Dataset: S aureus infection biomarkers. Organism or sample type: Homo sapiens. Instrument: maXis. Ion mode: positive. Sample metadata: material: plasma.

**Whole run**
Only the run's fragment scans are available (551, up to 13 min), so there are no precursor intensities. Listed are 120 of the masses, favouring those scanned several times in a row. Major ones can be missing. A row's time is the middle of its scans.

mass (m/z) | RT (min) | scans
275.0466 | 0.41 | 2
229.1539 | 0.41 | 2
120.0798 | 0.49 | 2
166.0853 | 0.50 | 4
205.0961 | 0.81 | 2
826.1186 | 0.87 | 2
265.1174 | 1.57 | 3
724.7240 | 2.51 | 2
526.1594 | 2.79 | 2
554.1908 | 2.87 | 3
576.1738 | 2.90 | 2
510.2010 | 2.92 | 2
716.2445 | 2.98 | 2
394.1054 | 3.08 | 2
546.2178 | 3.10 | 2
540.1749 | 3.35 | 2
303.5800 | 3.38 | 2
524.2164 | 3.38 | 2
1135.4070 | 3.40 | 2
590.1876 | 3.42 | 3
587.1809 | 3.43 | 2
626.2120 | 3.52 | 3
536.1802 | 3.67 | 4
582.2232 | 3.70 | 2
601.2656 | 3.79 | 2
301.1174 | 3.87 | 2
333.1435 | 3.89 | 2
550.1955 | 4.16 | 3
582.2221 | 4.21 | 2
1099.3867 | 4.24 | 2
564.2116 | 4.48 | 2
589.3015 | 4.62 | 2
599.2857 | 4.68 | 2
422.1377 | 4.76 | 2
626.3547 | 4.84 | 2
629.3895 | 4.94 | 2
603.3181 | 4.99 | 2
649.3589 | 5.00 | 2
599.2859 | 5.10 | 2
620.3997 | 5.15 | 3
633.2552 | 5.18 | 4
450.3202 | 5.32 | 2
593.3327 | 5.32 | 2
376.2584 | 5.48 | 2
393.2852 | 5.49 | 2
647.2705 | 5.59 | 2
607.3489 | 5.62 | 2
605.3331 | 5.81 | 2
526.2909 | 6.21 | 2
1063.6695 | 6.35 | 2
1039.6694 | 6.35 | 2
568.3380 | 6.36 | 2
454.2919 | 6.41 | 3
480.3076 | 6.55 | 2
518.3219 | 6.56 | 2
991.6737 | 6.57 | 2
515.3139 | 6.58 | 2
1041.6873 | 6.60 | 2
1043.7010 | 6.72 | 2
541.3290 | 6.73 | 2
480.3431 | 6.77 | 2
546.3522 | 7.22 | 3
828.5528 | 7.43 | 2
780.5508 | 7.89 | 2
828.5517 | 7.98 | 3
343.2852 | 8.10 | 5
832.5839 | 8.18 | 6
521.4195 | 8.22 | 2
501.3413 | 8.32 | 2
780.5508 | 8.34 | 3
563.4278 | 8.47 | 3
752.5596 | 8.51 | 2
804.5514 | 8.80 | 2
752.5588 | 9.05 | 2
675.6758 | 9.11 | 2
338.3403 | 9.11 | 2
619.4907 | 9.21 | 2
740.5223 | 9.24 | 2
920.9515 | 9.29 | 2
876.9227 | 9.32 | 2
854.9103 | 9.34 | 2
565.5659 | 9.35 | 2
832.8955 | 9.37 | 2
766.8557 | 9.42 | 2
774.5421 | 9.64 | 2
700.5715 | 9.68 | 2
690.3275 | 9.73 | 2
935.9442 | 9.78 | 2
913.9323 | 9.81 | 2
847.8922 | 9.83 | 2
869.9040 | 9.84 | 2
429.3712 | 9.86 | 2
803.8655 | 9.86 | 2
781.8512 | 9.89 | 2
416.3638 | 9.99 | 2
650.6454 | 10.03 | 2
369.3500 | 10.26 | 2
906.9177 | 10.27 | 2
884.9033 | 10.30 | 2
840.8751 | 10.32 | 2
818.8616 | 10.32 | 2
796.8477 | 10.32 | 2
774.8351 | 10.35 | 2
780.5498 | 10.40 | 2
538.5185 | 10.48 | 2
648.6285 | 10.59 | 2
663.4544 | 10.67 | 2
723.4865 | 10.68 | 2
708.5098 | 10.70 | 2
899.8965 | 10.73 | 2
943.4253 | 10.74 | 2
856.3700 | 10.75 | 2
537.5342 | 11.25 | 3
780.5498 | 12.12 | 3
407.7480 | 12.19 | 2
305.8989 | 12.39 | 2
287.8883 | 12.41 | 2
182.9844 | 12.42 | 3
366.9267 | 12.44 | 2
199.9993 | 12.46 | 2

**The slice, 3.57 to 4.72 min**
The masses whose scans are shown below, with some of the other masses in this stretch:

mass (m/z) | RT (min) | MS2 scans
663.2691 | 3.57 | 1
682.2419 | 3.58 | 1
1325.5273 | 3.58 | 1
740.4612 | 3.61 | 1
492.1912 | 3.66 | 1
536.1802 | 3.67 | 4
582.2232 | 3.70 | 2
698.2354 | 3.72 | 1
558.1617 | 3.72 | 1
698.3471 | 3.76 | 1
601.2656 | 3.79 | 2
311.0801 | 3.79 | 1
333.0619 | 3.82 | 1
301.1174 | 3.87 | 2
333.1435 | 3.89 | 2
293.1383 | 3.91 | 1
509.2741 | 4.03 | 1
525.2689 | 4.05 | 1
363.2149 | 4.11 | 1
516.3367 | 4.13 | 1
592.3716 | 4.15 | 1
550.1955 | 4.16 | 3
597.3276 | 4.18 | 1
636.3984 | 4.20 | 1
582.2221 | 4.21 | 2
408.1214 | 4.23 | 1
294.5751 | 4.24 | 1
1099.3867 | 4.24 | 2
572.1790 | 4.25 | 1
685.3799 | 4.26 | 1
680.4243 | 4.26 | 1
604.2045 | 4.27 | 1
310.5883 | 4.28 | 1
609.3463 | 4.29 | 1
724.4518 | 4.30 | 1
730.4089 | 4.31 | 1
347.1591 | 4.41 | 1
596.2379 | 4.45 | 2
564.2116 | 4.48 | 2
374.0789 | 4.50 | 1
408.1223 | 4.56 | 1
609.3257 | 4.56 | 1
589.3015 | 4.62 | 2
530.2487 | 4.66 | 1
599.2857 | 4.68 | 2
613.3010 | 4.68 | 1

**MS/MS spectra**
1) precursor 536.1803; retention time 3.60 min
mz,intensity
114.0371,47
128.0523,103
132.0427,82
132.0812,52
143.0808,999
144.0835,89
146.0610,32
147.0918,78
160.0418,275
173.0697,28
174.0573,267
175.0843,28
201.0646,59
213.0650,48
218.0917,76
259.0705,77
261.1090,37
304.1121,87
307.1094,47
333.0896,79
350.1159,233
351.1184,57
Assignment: Tentatively CCN1CCN(C(=O)NC(C(=O)NC(C(=O)O)C2NC(C(=O)O)C(C)(C)S2)c2ccccc2)C(=O)C1=O or a related isomer (C23H29N5O8S, [M+H]+). Estimated probability 0.69. Class: Carboxylic acids and derivatives.
Peak formulas, by exact mass: 307.1094 = C15H19N2O3S+; 259.0705 = C13H11N2O4+; 218.0917 = C11H12N3O2+; 213.0650 = C12H9N2O2+; 174.0573 = C7H12NO2S+; 160.0418 = C6H10NO2S+; 143.0808 = C6H11N2O2+; 132.0427 = C8H6NO+; 128.0523 = C6H10NS+; 114.0371 = C5H8NS+

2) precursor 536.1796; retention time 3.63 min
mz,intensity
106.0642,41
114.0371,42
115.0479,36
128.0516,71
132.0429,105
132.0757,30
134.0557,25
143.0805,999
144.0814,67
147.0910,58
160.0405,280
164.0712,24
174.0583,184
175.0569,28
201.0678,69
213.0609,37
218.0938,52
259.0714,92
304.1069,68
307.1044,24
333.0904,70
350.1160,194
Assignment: Tentatively CCN1CCN(C(=O)NC(C(=O)NC(C(=O)O)C2NC(C(=O)O)C(C)(C)S2)c2ccccc2)C(=O)C1=O or a related isomer (C23H29N5O8S, [M+H]+). Estimated probability 0.69. Class: Carboxylic acids and derivatives.
Peak formulas, by exact mass: 147.0910 = C9H11N2+; 143.0805 = C6H11N2O2+; 132.0429 = C8H6NO+; 128.0516 = C6H10NS+; 114.0371 = C5H8NS+; 106.0642 = C7H8N+

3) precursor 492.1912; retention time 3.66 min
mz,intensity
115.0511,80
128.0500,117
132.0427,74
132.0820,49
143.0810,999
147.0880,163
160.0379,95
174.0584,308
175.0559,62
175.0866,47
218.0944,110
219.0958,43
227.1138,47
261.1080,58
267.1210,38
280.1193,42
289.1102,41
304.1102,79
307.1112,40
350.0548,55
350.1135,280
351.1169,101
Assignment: [M+H]+ of C22H29N5O6S, probably CCN1CCN(C(=O)NC(C(=O)NCC2NC(C(=O)O)C(C)(C)S2)c2ccccc2)C(=O)C1=O. Estimated probability 0.74. Class: Carboxylic acids and derivatives.
Peak formulas, by exact mass: 350.1135 = C16H20N3O4S+ from *C(=O)NC(C(=O)NCC1NC(C(=O)O)C(C)(C)S1)c1ccccc1; 304.1102 = C15H18N3O2S+; 289.1102 = C14H17N4OS+; 175.0559 = C11H11S+; 160.0379 = C9H6NO2+; 143.0810 = C6H11N2O2+ from *N1CCN(CC)C(=O)C1=O; 132.0427 = C8H6NO+
Possible structures for C22H29N5O6S [M+H]+ (probability): CCN1CCN(C(=O)NC(C(=O)NCC2NC(C(=O)O)C(C)(C)S2)c2ccccc2)C(=O)C1=O (74%); other (26%)

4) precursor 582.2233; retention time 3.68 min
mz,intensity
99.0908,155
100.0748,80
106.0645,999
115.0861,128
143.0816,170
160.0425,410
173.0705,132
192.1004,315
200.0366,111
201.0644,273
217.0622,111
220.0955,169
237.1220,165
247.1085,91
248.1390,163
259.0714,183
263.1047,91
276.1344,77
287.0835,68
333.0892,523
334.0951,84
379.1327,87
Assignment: Likely formula C25H35N5O9S ([M+H]+, ion C25H36N5O9S+). Estimated probability 0.75.
Peak formulas, by exact mass: 276.1344 = C11H22N3O3S+; 247.1085 = C10H19N2O3S+; 237.1220 = C12H17N2O3+; 220.0955 = C12H14NO3+; 200.0366 = C8H10NO3S+; 192.1004 = C11H14NO2+; 173.0705 = C10H9N2O+; 160.0425 = C6H10NO2S+; 115.0861 = C5H11N2O+; 106.0645 = C7H8N+; 100.0748 = C5H10NO+; 99.0908 = C5H11N2+
Possible structures for C25H35N5O9S [M+H]+ (probability): CCOC(=O)C(NC(=O)C(NC(=O)NCCN(CC)C(=O)C(=O)O)c1ccccc1)C1NC(C(=O)O)C(C)(C)S1 (in silico) (15%); other (85%)

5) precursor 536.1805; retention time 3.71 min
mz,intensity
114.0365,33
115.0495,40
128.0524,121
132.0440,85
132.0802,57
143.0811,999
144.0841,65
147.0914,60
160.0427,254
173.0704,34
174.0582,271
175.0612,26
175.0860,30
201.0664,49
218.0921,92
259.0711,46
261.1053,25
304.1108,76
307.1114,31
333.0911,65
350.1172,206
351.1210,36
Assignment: Tentatively CCN1CCN(C(=O)NC(C(=O)NC(C(=O)O)C2NC(C(=O)O)C(C)(C)S2)c2ccccc2)C(=O)C1=O or a related isomer (C23H29N5O8S, [M+H]+). Estimated probability 0.69. Class: Carboxylic acids and derivatives.
Peak formulas, by exact mass: 147.0914 = C9H11N2+; 143.0811 = C6H11N2O2+; 132.0802 = C9H10N+; 132.0440 = C8H6NO+; 128.0524 = C6H10NS+

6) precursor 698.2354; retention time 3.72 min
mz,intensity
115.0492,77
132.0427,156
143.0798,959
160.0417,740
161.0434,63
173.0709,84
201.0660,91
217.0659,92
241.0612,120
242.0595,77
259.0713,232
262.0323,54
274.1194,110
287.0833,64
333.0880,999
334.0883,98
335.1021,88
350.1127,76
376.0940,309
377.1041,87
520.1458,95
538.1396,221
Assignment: By mass alone: 143.0798 C6H11N2O2+, 115.0492 C4H7N2O2+.

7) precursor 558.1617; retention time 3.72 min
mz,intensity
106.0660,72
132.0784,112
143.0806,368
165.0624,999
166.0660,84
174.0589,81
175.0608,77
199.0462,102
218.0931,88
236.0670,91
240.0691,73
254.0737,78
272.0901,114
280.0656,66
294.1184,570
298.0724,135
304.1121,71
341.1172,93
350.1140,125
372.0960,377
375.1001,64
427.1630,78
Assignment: Appears at about the same time as scan 1, and together they fit one molecule, C23H29N5O8S, as [M+H]+ there and [M+Na]+ here. [M+Na]+ of C23H29N5O8S; probably CCN1CCN(C(=O)NC(C(=O)NC(C(=O)O)C2NC(C(=O)O)C(C)(C)S2)c2ccccc2)C(=O)C1=O or a near isomer. Estimated probability 0.73. Class: Carboxylic acids and derivatives.
Peak formulas, by exact mass: 199.0462 = C9H8N2NaO2+; 165.0624 = C6H10N2NaO2+; 143.0806 = C6H11N2O2+; 132.0784 = C7H11NNa+

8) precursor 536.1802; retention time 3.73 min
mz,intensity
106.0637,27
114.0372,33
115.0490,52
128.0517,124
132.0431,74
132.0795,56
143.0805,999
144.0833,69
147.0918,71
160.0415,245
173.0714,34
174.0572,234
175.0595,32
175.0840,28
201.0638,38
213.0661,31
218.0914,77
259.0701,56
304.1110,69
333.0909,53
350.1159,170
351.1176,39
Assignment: Appears at about the same time as scan 7, and together they fit one molecule, C23H29N5O8S, as [M+Na]+ there and [M+H]+ here. Tentatively CCN1CCN(C(=O)NC(C(=O)NC(C(=O)O)C2NC(C(=O)O)C(C)(C)S2)c2ccccc2)C(=O)C1=O or a related isomer (C23H29N5O8S, [M+H]+). Estimated probability 0.69. Class: Carboxylic acids and derivatives.
Peak formulas, by exact mass: 218.0914 = C11H12N3O2+; 174.0572 = C7H12NO2S+; 160.0415 = C6H10NO2S+; 143.0805 = C6H11N2O2+; 132.0795 = C9H10N+; 132.0431 = C8H6NO+; 128.0517 = C6H10NS+; 115.0490 = C4H7N2O2+

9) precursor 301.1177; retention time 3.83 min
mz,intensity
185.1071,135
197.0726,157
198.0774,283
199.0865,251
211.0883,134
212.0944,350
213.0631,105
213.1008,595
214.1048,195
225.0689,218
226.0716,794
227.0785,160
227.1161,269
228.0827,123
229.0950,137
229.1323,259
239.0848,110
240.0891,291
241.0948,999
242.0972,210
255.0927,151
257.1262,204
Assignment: Likely formula C16H16N2O4 ([M+H]+, ion C16H17N2O4+). Estimated probability 0.74.
Peak formulas, by exact mass: 257.1262 = C15H17N2O2+; 241.0948 = C14H13N2O2+; 229.1323 = C14H17N2O+; 229.0950 = C13H13N2O2+; 227.1161 = C14H15N2O+; 226.0716 = C13H10N2O2+•; 213.1008 = C13H13N2O+; 198.0774 = C12H10N2O+•

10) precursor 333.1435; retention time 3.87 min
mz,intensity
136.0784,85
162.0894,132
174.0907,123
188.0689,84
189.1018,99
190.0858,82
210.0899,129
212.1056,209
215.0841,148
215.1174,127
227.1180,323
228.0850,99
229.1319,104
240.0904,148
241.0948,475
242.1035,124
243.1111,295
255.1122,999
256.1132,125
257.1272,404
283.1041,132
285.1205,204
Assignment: Best ion formula, uncertain: C17H21N2O5+. Another ion of the same compound would help confirm this. Estimated probability 0.56.
Peak formulas, by exact mass: 285.1205 = C16H17N2O3+; 257.1272 = C15H17N2O2+; 255.1122 = C15H15N2O2+; 243.1111 = C14H15N2O2+; 242.1035 = C14H14N2O2+•; 241.0948 = C14H13N2O2+; 229.1319 = C14H17N2O+; 228.0850 = C10H14NO5+; 215.1174 = C13H15N2O+; 212.1056 = C14H14NO+; 210.0899 = C14H12NO+; 190.0858 = C11H12NO2+; 189.1018 = C11H13N2O+; 188.0689 = C11H10NO2+; 174.0907 = C11H12NO+; 162.0894 = C10H12NO+

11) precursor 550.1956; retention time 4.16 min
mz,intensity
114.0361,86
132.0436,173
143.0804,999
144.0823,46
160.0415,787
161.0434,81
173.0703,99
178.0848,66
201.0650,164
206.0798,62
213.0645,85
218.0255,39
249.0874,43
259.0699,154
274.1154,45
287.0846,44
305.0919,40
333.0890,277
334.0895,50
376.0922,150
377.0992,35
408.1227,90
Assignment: Tentatively CCN1CCN(C(=O)NC(C(=O)NC(C(=O)OC)C2NC(C(=O)O)C(C)(C)S2)c2ccccc2)C(=O)C1=O or a related isomer (C24H31N5O8S, [M+H]+). Estimated probability 0.64. Class: Carboxylic acids and derivatives.
Peak formulas, by exact mass: 376.0922 = C17H18N3O5S+; 333.0890 = C16H17N2O4S+; 206.0798 = C11H12NO3+; 201.0650 = C11H9N2O2+; 178.0848 = C10H12NO2+; 173.0703 = C10H9N2O+; 160.0415 = C6H10NO2S+; 143.0804 = C6H11N2O2+; 132.0436 = C8H6NO+; 114.0361 = C5H8NS+

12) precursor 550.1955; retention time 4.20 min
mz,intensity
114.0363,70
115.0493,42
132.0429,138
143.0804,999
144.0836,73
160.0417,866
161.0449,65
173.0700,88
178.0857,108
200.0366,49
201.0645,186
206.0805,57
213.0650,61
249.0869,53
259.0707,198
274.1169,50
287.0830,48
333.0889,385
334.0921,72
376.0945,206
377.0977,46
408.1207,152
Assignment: Tentatively CCN1CCN(C(=O)NC(C(=O)NC(C(=O)OC)C2NC(C(=O)O)C(C)(C)S2)c2ccccc2)C(=O)C1=O or a related isomer (C24H31N5O8S, [M+H]+). Estimated probability 0.64. Class: Carboxylic acids and derivatives.
Peak formulas, by exact mass: 408.1207 = C18H22N3O6S+; 376.0945 = C17H18N3O5S+; 333.0889 = C16H17N2O4S+; 259.0707 = C13H11N2O4+; 213.0650 = C12H9N2O2+; 206.0805 = C11H12NO3+; 200.0366 = C8H10NO3S+; 178.0857 = C10H12NO2+; 173.0700 = C10H9N2O+; 160.0417 = C6H10NO2S+; 143.0804 = C6H11N2O2+; 132.0429 = C8H6NO+; 115.0493 = C4H7N2O2+; 114.0363 = C5H8NS+

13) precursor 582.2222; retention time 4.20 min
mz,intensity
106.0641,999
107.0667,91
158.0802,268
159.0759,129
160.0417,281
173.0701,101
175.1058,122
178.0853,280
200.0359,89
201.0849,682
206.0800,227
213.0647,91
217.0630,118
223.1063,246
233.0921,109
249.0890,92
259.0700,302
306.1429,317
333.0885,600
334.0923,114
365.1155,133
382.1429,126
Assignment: Best ion formula, uncertain: C25H36N5O9S+. Estimated probability 0.69.
Peak formulas, by exact mass: 333.0885 = C16H17N2O4S+; 306.1429 = C15H20N3O4+; 223.1063 = C11H15N2O3+; 206.0800 = C11H12NO3+; 201.0849 = C8H13N2O4+; 200.0359 = C8H10NO3S+; 178.0853 = C10H12NO2+; 175.1058 = C7H15N2O3+; 173.0701 = C10H9N2O+; 160.0417 = C6H10NO2S+; 159.0759 = C6H11N2O3+; 158.0802 = C7H12NO3+; 106.0641 = C7H8N+

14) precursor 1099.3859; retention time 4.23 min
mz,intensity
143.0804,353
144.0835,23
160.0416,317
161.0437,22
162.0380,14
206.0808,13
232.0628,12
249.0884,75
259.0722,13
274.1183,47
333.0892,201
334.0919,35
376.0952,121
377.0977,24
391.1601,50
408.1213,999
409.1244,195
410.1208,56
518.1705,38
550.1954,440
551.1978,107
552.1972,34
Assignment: Best ion formula, uncertain: C48H63N10O16S2+. Estimated probability 0.73.
Peak formulas, by exact mass: 160.0416 = C6H10NO2S+; 143.0804 = C6H11N2O2+

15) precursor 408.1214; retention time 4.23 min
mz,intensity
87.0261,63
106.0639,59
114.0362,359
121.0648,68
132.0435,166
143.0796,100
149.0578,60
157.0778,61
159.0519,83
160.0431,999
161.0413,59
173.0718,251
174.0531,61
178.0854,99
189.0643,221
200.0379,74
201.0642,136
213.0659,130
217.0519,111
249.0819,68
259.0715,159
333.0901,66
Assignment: Likely formula C18H21N3O6S ([M+H]+, ion C18H22N3O6S+). Estimated probability 0.96.
Peak formulas, by exact mass: 259.0715 = C10H15N2O4S+; 217.0519 = C9H13O4S+; 201.0642 = C11H9N2O2+; 189.0643 = C10H9N2O2+; 178.0854 = C10H12NO2+; 174.0531 = C10H8NO2+; 161.0413 = C10H9S+; 157.0778 = C7H13N2S+; 149.0578 = C9H9O2+; 143.0796 = C6H11N2O2+; 132.0435 = C8H6NO+; 121.0648 = C8H9O+; 114.0362 = C5H8NS+; 106.0639 = C7H8N+; 87.0261 = C4H7S+
Possible structures for C18H21N3O6S [M+H]+ (probability): COC(C(=O)NC(=O)NC1C(=O)N2C1SC(C)(C)C2C(=O)O)c1ccccc1 (in silico) (8%); COC(=O)NC(C(=O)NC1C(=O)N2C1SC(C)(C)C2C(=O)O)c1ccccc1 (in silico) (3%); other (89%)

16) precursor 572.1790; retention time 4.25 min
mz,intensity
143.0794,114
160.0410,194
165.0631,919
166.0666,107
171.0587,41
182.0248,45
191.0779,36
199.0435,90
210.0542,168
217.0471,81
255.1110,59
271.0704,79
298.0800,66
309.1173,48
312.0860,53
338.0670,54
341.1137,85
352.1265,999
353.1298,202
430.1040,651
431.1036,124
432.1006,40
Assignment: Tentatively CCN1CCN(C(=O)NC(C(=O)NC(C(=O)OC)C2NC(C(=O)O)C(C)(C)S2)c2ccccc2)C(=O)C1=O or a related isomer (C24H31N5O8S, [M+Na]+). Estimated probability 0.56.
Peak formulas, by exact mass: 160.0410 = C6H10NO2S+

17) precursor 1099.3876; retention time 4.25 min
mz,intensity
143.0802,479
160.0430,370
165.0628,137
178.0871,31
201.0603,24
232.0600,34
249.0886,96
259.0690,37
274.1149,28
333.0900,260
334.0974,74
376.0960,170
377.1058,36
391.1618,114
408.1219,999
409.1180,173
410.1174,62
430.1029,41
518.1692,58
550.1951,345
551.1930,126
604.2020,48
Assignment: Elutes with scan 16, and together they fit one molecule, C24H31N5O8S, as [M+Na]+ there and [2M+H]+ here. That would make the ion C48H63N10O16S2+.
Peak formulas, by exact mass: 143.0802 = C6H11N2O2+

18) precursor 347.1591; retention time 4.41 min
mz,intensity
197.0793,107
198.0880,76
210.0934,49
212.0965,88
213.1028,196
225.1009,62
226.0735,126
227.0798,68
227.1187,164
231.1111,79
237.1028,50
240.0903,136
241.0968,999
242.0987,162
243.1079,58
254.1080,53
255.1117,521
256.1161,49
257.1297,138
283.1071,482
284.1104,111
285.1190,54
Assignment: Likely formula C18H22N2O5 ([M+H]+, ion C18H23N2O5+). Estimated probability 0.91.
Peak formulas, by exact mass: 283.1071 = C16H15N2O3+; 255.1117 = C15H15N2O2+; 241.0968 = C14H13N2O2+; 231.1111 = C13H15N2O2+; 227.0798 = C13H11N2O2+; 225.1009 = C14H13N2O+; 197.0793 = C10H13O4+

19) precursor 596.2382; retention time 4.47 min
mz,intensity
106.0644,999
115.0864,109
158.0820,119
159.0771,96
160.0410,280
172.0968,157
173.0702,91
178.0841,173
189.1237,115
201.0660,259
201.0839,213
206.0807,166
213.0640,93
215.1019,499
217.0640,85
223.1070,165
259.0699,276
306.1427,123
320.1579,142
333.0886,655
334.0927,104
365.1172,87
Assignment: By mass alone: 115.0864 C5H11N2O+, 106.0644 C7H8N+.

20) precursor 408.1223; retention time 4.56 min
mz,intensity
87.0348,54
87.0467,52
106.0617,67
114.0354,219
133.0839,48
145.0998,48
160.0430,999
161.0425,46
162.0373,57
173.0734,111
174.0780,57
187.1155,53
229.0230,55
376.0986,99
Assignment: Ion formula C18H22N3O6S+; adduct and structure open. This scan alone may not settle the call.

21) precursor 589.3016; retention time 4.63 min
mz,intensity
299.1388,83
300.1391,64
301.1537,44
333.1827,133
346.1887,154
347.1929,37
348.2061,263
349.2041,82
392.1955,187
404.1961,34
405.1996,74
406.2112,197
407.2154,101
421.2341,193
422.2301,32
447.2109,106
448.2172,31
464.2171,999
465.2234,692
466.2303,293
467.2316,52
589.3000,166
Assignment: Likely formula C33H40N4O6 ([M+H]+, ion C33H41N4O6+). Estimated probability 0.86. Class: Tetrapyrroles and derivatives.
Peak formulas, by exact mass: 589.3000 = C33H41N4O6+ precursor; 466.2303 = C26H32N3O5+; 465.2234 = C28H33O6+; 407.2154 = C21H31N2O6+; 405.1996 = C21H29N2O6+; 349.2041 = C14H29N4O6+; 346.1887 = C22H24N3O+; 333.1827 = C23H25O2+; 301.1537 = C17H21N2O3+
Possible structures for C33H40N4O6 [M+H]+ (probability): CC=C1C(=CC2=NC(=Cc3[nH]c(CC4NC(=O)C(CC)=C4C)c(C)c3CCC(=O)O)C(CCC(=O)O)=C2C)NC(=O)C1C (in silico) (13%); other (87%)

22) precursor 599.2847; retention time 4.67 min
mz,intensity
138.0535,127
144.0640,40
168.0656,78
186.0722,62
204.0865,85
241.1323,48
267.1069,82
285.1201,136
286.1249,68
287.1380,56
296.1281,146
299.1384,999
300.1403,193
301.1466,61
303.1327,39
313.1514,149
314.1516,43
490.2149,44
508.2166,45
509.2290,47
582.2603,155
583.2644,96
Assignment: Likely formula C34H38N4O6 ([M+H]+, ion C34H39N4O6+). Estimated probability 0.95. Class: Tetrapyrroles and derivatives.
Peak formulas, by exact mass: 314.1516 = C22H20NO+; 313.1514 = C18H21N2O3+; 299.1384 = C17H19N2O3+; 296.1281 = C21H16N2+•; 287.1380 = C16H19N2O3+; 285.1201 = C16H17N2O3+; 267.1069 = C11H15N4O4+; 241.1323 = C15H17N2O+; 138.0535 = C7H8NO2+

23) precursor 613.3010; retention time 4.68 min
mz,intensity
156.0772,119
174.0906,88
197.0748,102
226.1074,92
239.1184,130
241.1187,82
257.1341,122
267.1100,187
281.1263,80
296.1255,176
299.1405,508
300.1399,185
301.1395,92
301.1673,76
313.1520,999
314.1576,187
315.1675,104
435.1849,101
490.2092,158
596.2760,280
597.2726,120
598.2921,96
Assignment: Likely formula C35H40N4O6 ([M+H]+, ion C35H41N4O6+). Estimated probability 0.91. Class: Tetrapyrroles and derivatives.
Peak formulas, by exact mass: 435.1849 = C32H23N2+; 315.1675 = C18H23N2O3+; 313.1520 = C18H21N2O3+; 301.1673 = C21H21N2+; 300.1399 = C12H20N4O5+•; 299.1405 = C22H19O+; 296.1255 = C18H18NO3+; 281.1263 = C17H17N2O2+; 267.1100 = C16H15N2O2+; 257.1341 = C11H19N3O4+•; 197.0748 = C5H13N2O6+; 174.0906 = C11H12NO+
Possible structures for C35H40N4O6 [M+H]+ (probability): C=CC1=C(C)C(=Cc2[nH]c(CC3N=C(C=C4NC(=O)C(C)=C4C=C)C(C)=C3CCC(=O)OC)c(CCC(=O)OC)c2C)NC1=O (in silico) (13%); other (87%)

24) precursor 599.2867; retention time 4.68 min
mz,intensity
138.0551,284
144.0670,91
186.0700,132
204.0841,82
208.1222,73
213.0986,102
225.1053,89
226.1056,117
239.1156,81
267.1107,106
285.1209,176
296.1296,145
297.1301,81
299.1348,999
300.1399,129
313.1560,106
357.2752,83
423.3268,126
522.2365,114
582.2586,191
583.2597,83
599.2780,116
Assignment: Tentatively C=CC1=C(C)C(=Cc2[nH]c(Cc3[nH]c(C=C4NC(=O)C(C)=C4C=C)c(C)c3CCC(=O)O)c(CCC(=O)OC)c2C)NC1=O or a related isomer (C34H38N4O6, [M+H]+). Estimated probability 0.50. Class: Tetrapyrroles and derivatives. This scan alone may not settle the call.
Peak formulas, by exact mass: 599.2780 = C34H39N4O6+ precursor; 582.2586 = C34H36N3O6+; 522.2365 = C32H32N3O4+; 313.1560 = C23H21O+; 299.1348 = C14H21NO6+•; 296.1296 = C21H16N2+•; 285.1209 = C16H17N2O3+; 267.1107 = C16H15N2O2+; 239.1156 = C15H15N2O+; 226.1056 = C11H16NO4+; 225.1053 = C7H17N2O6+; 213.0986 = C10H15NO4+•; 186.0700 = C3H12N3O6+

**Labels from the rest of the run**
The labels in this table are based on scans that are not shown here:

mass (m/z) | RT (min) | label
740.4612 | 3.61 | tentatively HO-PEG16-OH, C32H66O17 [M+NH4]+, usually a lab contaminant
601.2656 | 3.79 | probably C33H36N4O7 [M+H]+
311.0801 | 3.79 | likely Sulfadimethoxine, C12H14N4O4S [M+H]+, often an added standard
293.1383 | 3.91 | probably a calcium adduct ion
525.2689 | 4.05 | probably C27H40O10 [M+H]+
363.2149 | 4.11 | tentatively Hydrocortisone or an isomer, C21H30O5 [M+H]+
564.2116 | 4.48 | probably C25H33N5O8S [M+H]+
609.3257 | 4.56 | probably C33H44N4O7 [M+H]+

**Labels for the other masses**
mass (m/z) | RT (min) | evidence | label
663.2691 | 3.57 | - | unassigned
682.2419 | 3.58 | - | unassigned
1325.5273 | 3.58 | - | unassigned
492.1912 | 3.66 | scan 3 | likely CCN1CCN(C(=O)NC(C(=O)NCC2NC(C(=O)O)C(C)(C)S2)c2ccccc2)C(=O)C1=O, C22H29N5O6S [M+H]+
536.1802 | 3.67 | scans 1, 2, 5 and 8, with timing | probably [M+H]+ of the molecule that gives 558.1617 (C23H29N5O8S)
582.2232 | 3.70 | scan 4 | probably C25H35N5O9S [M+H]+
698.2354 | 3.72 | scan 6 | unassigned
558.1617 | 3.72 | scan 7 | likely CCN1CCN(C(=O)NC(C(=O)NC(C(=O)O)C2NC(C(=O)O)C(C)(C)S2)c2ccccc2)C(=O)C1=O or an isomer, C23H29N5O8S [M+Na]+
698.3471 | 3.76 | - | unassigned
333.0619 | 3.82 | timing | probably [M+Na]+ of the molecule that gives 311.0801 (likely Sulfadimethoxine), often an added standard
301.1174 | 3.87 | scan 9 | probably C16H16N2O4 [M+H]+
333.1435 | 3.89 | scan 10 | tentatively C17H21N2O5+
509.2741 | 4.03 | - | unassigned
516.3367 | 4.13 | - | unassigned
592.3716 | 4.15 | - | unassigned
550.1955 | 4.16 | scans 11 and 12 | tentatively CCN1CCN(C(=O)NC(C(=O)NC(C(=O)OC)C2NC(C(=O)O)C(C)(C)S2)c2ccccc2)C(=O)C1=O or an isomer, C24H31N5O8S [M+H]+
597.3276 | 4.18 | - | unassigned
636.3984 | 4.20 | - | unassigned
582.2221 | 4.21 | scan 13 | tentatively C25H36N5O9S+
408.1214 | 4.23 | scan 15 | probably C18H21N3O6S [M+H]+
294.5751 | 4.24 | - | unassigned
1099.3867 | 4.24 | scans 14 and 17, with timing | probably [2M+H]+ of the molecule that gives 572.1790 (C24H31N5O8S)
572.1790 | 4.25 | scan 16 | tentatively CCN1CCN(C(=O)NC(C(=O)NC(C(=O)OC)C2NC(C(=O)O)C(C)(C)S2)c2ccccc2)C(=O)C1=O or an isomer, C24H31N5O8S [M+Na]+
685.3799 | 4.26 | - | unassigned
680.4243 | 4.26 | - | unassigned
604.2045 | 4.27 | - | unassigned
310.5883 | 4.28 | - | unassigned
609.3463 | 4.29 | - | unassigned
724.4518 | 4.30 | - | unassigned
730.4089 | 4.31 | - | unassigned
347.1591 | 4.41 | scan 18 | probably C18H22N2O5 [M+H]+
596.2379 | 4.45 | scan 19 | unassigned
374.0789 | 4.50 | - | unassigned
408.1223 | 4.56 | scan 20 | probably C18H22N3O6S+
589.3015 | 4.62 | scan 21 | probably C33H40N4O6 [M+H]+
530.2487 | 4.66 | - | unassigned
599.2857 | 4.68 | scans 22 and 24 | tentatively C=CC1=C(C)C(=Cc2[nH]c(Cc3[nH]c(C=C4NC(=O)C(C)=C4C=C)c(C)c3CCC(=O)O)c(CCC(=O)OC)c2C)NC1=O or an isomer, C34H38N4O6 [M+H]+
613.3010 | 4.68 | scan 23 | probably C35H40N4O6 [M+H]+

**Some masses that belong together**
- At 3.72 min, 2 masses probably come from one molecule, likely CCN1CCN(C(=O)NC(C(=O)NC(C(=O)O)C2NC(C(=O)O)C(C)(C)S2)c2ccccc2)C(=O)C1=O or an isomer (C23H29N5O8S): 558.1617 [M+Na]+ and 536.1802 [M+H]+.
- At 3.79 min, 2 masses probably come from one molecule, likely Sulfadimethoxine (C12H14N4O4S), often an added standard: 311.0801 [M+H]+ and 333.0619 [M+Na]+.
- At 4.25 min, 2 masses probably come from one molecule, tentatively CCN1CCN(C(=O)NC(C(=O)NC(C(=O)OC)C2NC(C(=O)O)C(C)(C)S2)c2ccccc2)C(=O)C1=O or an isomer (C24H31N5O8S): 572.1790 [M+Na]+ and 1099.3867 [2M+H]+.